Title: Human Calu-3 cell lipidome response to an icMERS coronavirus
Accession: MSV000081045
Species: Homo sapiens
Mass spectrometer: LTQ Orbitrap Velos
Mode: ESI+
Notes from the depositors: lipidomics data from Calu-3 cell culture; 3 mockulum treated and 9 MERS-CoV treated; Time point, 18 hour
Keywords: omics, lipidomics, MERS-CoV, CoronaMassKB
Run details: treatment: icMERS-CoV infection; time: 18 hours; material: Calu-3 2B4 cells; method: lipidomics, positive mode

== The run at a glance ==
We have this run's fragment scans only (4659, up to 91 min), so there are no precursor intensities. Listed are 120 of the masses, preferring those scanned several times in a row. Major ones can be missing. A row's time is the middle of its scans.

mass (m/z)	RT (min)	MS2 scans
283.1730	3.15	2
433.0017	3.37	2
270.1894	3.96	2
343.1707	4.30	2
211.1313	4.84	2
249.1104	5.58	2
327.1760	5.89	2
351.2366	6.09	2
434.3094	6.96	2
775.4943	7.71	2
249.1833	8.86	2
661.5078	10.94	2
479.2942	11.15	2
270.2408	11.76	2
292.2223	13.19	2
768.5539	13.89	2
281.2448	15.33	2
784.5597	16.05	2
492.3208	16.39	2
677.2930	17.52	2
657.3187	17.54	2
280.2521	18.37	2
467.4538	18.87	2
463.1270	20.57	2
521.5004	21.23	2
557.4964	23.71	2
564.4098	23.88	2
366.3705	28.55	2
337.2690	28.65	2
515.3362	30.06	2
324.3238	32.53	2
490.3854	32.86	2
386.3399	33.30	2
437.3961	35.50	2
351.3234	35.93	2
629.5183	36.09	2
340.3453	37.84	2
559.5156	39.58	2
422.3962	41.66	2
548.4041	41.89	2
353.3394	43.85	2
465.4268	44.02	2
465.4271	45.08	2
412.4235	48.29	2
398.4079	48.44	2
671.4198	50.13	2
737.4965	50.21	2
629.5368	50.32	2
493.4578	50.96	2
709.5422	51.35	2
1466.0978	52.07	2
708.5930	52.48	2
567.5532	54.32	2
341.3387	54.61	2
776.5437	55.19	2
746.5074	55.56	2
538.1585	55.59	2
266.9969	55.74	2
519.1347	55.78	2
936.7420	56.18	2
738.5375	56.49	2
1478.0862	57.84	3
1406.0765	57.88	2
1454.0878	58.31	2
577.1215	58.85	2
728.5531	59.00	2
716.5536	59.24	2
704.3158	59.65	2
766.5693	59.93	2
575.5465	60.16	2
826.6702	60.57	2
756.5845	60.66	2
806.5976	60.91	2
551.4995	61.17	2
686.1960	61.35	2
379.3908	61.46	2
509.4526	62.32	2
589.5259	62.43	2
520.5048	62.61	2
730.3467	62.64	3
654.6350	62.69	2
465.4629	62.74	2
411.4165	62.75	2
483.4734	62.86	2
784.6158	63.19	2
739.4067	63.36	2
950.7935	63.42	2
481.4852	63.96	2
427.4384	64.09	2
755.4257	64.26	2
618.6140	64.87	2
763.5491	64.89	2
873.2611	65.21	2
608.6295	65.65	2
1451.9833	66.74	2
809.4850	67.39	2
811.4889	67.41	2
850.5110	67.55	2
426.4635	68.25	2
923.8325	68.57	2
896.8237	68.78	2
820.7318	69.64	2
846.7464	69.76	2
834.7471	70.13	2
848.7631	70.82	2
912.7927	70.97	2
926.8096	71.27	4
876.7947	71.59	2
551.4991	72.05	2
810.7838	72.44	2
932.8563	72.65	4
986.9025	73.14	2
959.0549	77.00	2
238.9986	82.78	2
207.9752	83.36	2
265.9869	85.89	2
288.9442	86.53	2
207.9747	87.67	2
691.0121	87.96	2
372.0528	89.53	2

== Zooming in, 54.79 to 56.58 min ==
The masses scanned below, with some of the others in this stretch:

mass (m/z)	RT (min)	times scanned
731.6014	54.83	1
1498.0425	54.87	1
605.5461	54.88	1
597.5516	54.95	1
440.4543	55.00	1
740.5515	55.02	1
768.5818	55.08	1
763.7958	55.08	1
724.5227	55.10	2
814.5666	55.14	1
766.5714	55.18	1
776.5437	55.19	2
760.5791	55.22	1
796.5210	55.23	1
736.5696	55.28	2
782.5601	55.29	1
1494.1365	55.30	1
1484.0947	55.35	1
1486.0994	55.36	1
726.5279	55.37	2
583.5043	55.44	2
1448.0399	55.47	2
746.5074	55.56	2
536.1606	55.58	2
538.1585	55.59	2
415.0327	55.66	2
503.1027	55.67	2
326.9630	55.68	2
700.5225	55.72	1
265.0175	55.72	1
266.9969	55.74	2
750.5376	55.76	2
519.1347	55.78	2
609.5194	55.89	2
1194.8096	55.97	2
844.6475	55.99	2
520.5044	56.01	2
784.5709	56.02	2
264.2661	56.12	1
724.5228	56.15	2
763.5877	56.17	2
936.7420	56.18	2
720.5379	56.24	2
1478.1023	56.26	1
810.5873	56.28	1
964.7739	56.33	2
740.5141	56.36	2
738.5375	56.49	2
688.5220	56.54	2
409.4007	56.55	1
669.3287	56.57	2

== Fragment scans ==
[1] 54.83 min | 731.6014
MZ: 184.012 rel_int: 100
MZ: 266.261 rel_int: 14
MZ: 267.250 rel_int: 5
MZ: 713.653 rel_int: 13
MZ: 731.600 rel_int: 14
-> Best ion formula, uncertain: C41H84N2O6P+.

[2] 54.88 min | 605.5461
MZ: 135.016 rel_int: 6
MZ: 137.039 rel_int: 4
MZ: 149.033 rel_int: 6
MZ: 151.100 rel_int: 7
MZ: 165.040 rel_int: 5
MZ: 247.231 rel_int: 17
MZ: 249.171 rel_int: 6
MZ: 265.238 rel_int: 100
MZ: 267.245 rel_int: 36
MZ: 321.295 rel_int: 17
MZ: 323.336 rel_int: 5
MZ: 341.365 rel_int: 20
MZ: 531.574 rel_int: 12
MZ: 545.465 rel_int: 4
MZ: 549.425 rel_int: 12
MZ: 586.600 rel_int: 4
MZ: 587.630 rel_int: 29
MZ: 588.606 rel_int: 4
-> Ion formula C39H73O4+; adduct and structure open. This scan alone may not settle the call.

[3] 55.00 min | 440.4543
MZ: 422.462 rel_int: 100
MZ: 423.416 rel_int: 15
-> Best ion formula, uncertain: C27H58N3O+. This scan alone may not settle the call. Some main peaks are unassigned, so the spectrum may be mixed.

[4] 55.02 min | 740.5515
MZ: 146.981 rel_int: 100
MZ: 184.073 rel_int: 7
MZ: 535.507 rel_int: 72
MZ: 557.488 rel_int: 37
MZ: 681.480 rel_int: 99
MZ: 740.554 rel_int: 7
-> A weak lead: PC O-32:1, C40H80NO7P, [M+Na]+.
Peak formulas, by exact mass:
- 146.981: C2H5NaO4P+
- 557.488: C35H66NaO3+
- 681.480: C37H71NaO7P+ loss of C3H9N
- 740.554: C40H80NNaO7P+ (precursor)

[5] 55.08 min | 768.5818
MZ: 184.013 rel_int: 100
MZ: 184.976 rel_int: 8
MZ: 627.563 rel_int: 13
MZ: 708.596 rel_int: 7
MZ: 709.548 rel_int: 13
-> A weak lead: PC 36:2, C44H84NO8P, [M+H-H2O]+. This scan alone may not settle the call.
Peak formulas, by exact mass:
- 709.548: C42H78O6P+ loss of C2H5NO

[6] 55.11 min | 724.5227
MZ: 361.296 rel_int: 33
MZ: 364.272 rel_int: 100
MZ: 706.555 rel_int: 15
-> Best ion formula, uncertain: C41H75NO7P+. This scan alone may not settle the call.
Peak formulas, by exact mass:
- 361.296: C23H39NO2+•

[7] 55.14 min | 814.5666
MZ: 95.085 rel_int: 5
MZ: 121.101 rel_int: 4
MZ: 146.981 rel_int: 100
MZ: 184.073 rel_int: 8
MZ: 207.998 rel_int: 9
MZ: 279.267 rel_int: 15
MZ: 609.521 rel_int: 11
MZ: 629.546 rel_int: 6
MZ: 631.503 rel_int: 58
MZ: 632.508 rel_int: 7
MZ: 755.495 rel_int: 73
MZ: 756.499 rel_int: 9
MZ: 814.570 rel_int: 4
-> Likely the lipid PC O-38:6 (C46H82NO7P, [M+Na]+).
Peak formulas, by exact mass:
- 95.085: C7H11+
- 121.101: C9H13+
- 146.981: C2H5NaO4P+
- 207.998: C3H8NNaO6P+
- 279.267: C19H35O+
- 755.495: C43H73NaO7P+ loss of C3H9N
- 814.570: C46H82NNaO7P+ (precursor)

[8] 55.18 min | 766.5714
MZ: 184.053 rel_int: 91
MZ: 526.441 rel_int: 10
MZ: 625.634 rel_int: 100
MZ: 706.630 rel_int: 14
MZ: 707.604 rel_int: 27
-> Best ion formula, uncertain: C44H81NO7P+. This scan alone may not settle the call.

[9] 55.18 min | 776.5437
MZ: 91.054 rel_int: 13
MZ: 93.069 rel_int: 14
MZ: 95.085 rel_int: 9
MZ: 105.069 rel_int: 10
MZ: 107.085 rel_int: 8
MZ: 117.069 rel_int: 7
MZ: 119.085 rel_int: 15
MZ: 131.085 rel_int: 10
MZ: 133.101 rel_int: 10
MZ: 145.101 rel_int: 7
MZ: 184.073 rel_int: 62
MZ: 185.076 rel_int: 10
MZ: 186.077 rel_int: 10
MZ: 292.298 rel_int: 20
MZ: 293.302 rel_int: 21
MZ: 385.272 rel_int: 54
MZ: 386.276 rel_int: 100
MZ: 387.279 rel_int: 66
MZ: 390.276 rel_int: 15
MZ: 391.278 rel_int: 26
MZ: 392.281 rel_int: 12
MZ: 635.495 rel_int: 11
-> Best ion formula, uncertain: C45H77NO7P+. The selected precursor is its M+2 isotope peak.

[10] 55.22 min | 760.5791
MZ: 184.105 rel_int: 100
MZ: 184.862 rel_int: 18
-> Best ion formula, uncertain: C42H83NO8P+. This ion alone may not settle the call. Some main peaks are unassigned, so the spectrum may be mixed.

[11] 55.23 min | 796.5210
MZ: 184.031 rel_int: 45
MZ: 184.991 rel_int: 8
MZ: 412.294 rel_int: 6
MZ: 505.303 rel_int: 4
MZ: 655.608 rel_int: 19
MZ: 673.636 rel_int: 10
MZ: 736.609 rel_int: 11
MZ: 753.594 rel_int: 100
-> Best ion formula, uncertain: C45H76NNaO7P+. This scan alone may not settle the call. Some main peaks are unassigned, so the spectrum may be mixed.

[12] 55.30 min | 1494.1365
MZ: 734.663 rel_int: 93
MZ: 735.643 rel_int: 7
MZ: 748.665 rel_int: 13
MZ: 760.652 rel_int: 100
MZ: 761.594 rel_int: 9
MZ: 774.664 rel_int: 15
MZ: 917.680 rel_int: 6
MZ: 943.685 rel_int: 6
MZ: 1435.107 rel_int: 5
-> Best ion formula, uncertain: C80H164N2NaO16P2+. This ion alone may not settle the call. Some main peaks are unassigned, so the spectrum may be mixed.

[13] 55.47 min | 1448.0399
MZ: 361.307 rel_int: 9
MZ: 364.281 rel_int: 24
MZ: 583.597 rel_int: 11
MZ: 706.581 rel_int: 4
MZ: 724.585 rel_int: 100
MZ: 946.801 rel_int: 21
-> Best ion formula, uncertain: C82H149N2O14P2+. This ion alone may not settle the call. Some main peaks are unassigned, so the spectrum may be mixed.

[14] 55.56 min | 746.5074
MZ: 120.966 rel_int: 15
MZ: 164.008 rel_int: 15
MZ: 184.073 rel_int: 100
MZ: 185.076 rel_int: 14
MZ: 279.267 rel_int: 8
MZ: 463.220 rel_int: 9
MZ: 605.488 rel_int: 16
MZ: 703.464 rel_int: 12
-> Best ion formula, uncertain: C41H74NNaO7P+. Class: Glycerophospholipids. This scan alone may not settle the call.
Peak formulas, by exact mass:
- 164.008: C2H8NNaO4P+
- 279.267: C19H35O+
- 463.220: C23H37NaO6P+
- 605.488: C39H66NaO3+
- 703.464: C39H69NaO7P+ loss of C2H5N

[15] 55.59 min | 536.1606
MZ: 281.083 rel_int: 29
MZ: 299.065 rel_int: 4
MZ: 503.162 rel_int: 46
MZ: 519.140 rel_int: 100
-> Likely siloxane background ion. This scan alone may not settle the call.

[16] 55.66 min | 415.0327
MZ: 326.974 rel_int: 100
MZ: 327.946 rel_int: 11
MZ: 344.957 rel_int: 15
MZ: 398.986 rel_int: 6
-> Likely inorganic or metal-containing ion.

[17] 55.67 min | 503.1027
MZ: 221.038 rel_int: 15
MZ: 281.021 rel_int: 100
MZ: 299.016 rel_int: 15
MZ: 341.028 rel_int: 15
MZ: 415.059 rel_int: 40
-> Likely siloxane background ion. This scan alone may not settle the call.

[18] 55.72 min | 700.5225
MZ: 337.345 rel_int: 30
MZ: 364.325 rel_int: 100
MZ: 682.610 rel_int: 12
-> Ion formula C39H75NO7P+; adduct and structure open. Class: Glycerophospholipids. This scan alone may not settle the call.
Peak formulas, by exact mass:
- 337.345: C23H45O+

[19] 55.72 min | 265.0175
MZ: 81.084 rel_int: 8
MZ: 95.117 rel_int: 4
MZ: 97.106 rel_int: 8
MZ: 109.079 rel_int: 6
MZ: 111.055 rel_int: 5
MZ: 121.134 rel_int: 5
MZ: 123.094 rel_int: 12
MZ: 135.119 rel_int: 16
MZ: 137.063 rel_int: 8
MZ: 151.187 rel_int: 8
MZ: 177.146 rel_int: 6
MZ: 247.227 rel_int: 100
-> Likely inorganic or metal-containing ion. This scan alone may not settle the call.

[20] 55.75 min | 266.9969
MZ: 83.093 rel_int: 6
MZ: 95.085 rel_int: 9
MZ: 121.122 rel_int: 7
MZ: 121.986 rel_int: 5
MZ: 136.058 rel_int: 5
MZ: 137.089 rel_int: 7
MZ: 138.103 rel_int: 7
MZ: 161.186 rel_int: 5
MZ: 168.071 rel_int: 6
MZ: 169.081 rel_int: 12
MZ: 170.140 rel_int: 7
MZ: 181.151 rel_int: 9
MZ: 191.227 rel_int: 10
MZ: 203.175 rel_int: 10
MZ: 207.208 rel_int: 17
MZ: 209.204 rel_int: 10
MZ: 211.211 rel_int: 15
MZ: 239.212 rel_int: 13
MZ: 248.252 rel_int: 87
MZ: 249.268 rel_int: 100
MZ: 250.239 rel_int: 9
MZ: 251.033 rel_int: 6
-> Likely inorganic or metal-containing ion. This scan alone may not settle the call.

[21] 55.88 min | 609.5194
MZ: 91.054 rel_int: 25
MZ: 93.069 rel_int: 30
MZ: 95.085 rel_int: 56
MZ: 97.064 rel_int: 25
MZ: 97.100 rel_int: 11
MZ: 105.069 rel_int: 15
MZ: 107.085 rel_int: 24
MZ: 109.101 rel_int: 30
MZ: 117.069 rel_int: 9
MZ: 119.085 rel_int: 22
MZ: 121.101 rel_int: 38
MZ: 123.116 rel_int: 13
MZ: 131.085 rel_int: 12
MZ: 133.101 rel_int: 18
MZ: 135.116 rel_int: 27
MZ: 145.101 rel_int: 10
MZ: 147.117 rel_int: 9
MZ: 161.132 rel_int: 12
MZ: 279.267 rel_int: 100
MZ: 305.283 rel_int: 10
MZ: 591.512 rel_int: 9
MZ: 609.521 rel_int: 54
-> Best formula C41H68O3 as [M+H]+; not identified further.
Peak formulas, by exact mass:
- 91.054: C7H7+
- 93.069: C7H9+
- 95.085: C7H11+
- 97.064: C6H9O+
- 97.100: C7H13+
- 105.069: C8H9+
- 107.085: C8H11+
- 109.101: C8H13+
- 117.069: C9H9+
- 119.085: C9H11+
- 121.101: C9H13+
- 123.116: C9H15+
- 131.085: C10H11+
- 133.101: C10H13+
- 135.116: C10H15+
- 145.101: C11H13+
- 147.117: C11H15+
- 161.132: C12H17+
- 279.267: C19H35O+
- 305.283: C21H37O+
- 591.512: C41H67O2+ loss of H2O
- 609.521: C41H69O3+ (precursor)

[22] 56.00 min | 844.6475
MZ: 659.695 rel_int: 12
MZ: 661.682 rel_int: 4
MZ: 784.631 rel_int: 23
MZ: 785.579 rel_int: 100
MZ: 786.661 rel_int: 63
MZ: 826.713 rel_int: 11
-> Mass differences fit C3H9N to 785.579, C2H4O2 to 784.631.

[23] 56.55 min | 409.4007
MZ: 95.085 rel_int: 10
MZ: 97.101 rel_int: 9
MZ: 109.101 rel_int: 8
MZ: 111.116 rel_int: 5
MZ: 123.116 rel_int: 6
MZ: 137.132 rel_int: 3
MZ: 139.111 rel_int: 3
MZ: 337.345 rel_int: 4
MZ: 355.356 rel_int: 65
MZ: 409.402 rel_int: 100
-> Level 4: C27H52O2 | [M+H]+.
Peak formulas, by exact mass:
- 95.085: C7H11+
- 97.101: C7H13+
- 109.101: C8H13+
- 111.116: C8H15+
- 123.116: C9H15+
- 137.132: C10H17+
- 139.111: C9H15O+
- 337.345: C23H45O+ loss of C4H8O
- 355.356: C23H47O2+ loss of C4H6
- 409.402: C27H53O2+ (precursor)

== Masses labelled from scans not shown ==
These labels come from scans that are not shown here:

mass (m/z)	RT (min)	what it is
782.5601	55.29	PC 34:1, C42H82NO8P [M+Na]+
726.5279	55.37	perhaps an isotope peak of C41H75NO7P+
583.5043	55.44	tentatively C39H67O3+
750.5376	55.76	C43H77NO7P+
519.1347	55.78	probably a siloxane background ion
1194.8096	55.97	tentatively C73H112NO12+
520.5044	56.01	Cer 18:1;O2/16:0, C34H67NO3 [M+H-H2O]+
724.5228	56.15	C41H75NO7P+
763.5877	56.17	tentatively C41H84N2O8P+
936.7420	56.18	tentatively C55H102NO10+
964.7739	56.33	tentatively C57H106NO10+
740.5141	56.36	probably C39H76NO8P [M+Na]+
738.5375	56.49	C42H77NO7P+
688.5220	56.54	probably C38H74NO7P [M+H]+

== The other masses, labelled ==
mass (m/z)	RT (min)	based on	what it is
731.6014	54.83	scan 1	tentatively C41H84N2O6P+
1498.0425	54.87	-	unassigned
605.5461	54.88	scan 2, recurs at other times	probably C39H73O4+ (perhaps background, or a peak's tail)
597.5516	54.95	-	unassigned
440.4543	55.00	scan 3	tentatively C27H58N3O+ (the spectrum may be mixed)
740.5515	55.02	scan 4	tentatively PC O-32:1, C40H80NO7P [M+Na]+
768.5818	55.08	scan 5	tentatively PC 36:2, C44H84NO8P [M+H-H2O]+
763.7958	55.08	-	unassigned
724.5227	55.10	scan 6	tentatively C41H75NO7P+
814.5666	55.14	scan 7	likely PC O-38:6, C46H82NO7P [M+Na]+
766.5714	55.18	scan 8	tentatively C44H81NO7P+
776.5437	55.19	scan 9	perhaps an isotope peak of C45H77NO7P+
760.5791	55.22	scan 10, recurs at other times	tentatively C42H83NO8P+ (the spectrum may be mixed) (perhaps background, or a peak's tail)
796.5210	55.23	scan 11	tentatively C45H76NNaO7P+ (the spectrum may be mixed)
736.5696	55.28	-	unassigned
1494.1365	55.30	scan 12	tentatively C80H164N2NaO16P2+ (the spectrum may be mixed)
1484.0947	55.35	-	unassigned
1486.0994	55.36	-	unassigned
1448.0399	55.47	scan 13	tentatively C82H149N2O14P2+ (the spectrum may be mixed)
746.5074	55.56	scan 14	tentatively C41H74NNaO7P+
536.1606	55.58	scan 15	probably a siloxane background ion
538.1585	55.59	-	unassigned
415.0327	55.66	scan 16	probably an inorganic or metal-containing ion
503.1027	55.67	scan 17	probably a siloxane background ion
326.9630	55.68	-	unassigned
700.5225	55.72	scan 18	probably C39H75NO7P+
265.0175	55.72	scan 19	probably an inorganic or metal-containing ion
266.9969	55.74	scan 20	probably an inorganic or metal-containing ion
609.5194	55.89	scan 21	probably C41H68O3 [M+H]+
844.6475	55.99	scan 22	unassigned
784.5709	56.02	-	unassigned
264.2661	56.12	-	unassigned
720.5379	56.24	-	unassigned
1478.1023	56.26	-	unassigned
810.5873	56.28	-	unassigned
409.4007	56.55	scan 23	probably C27H52O2 [M+H]+
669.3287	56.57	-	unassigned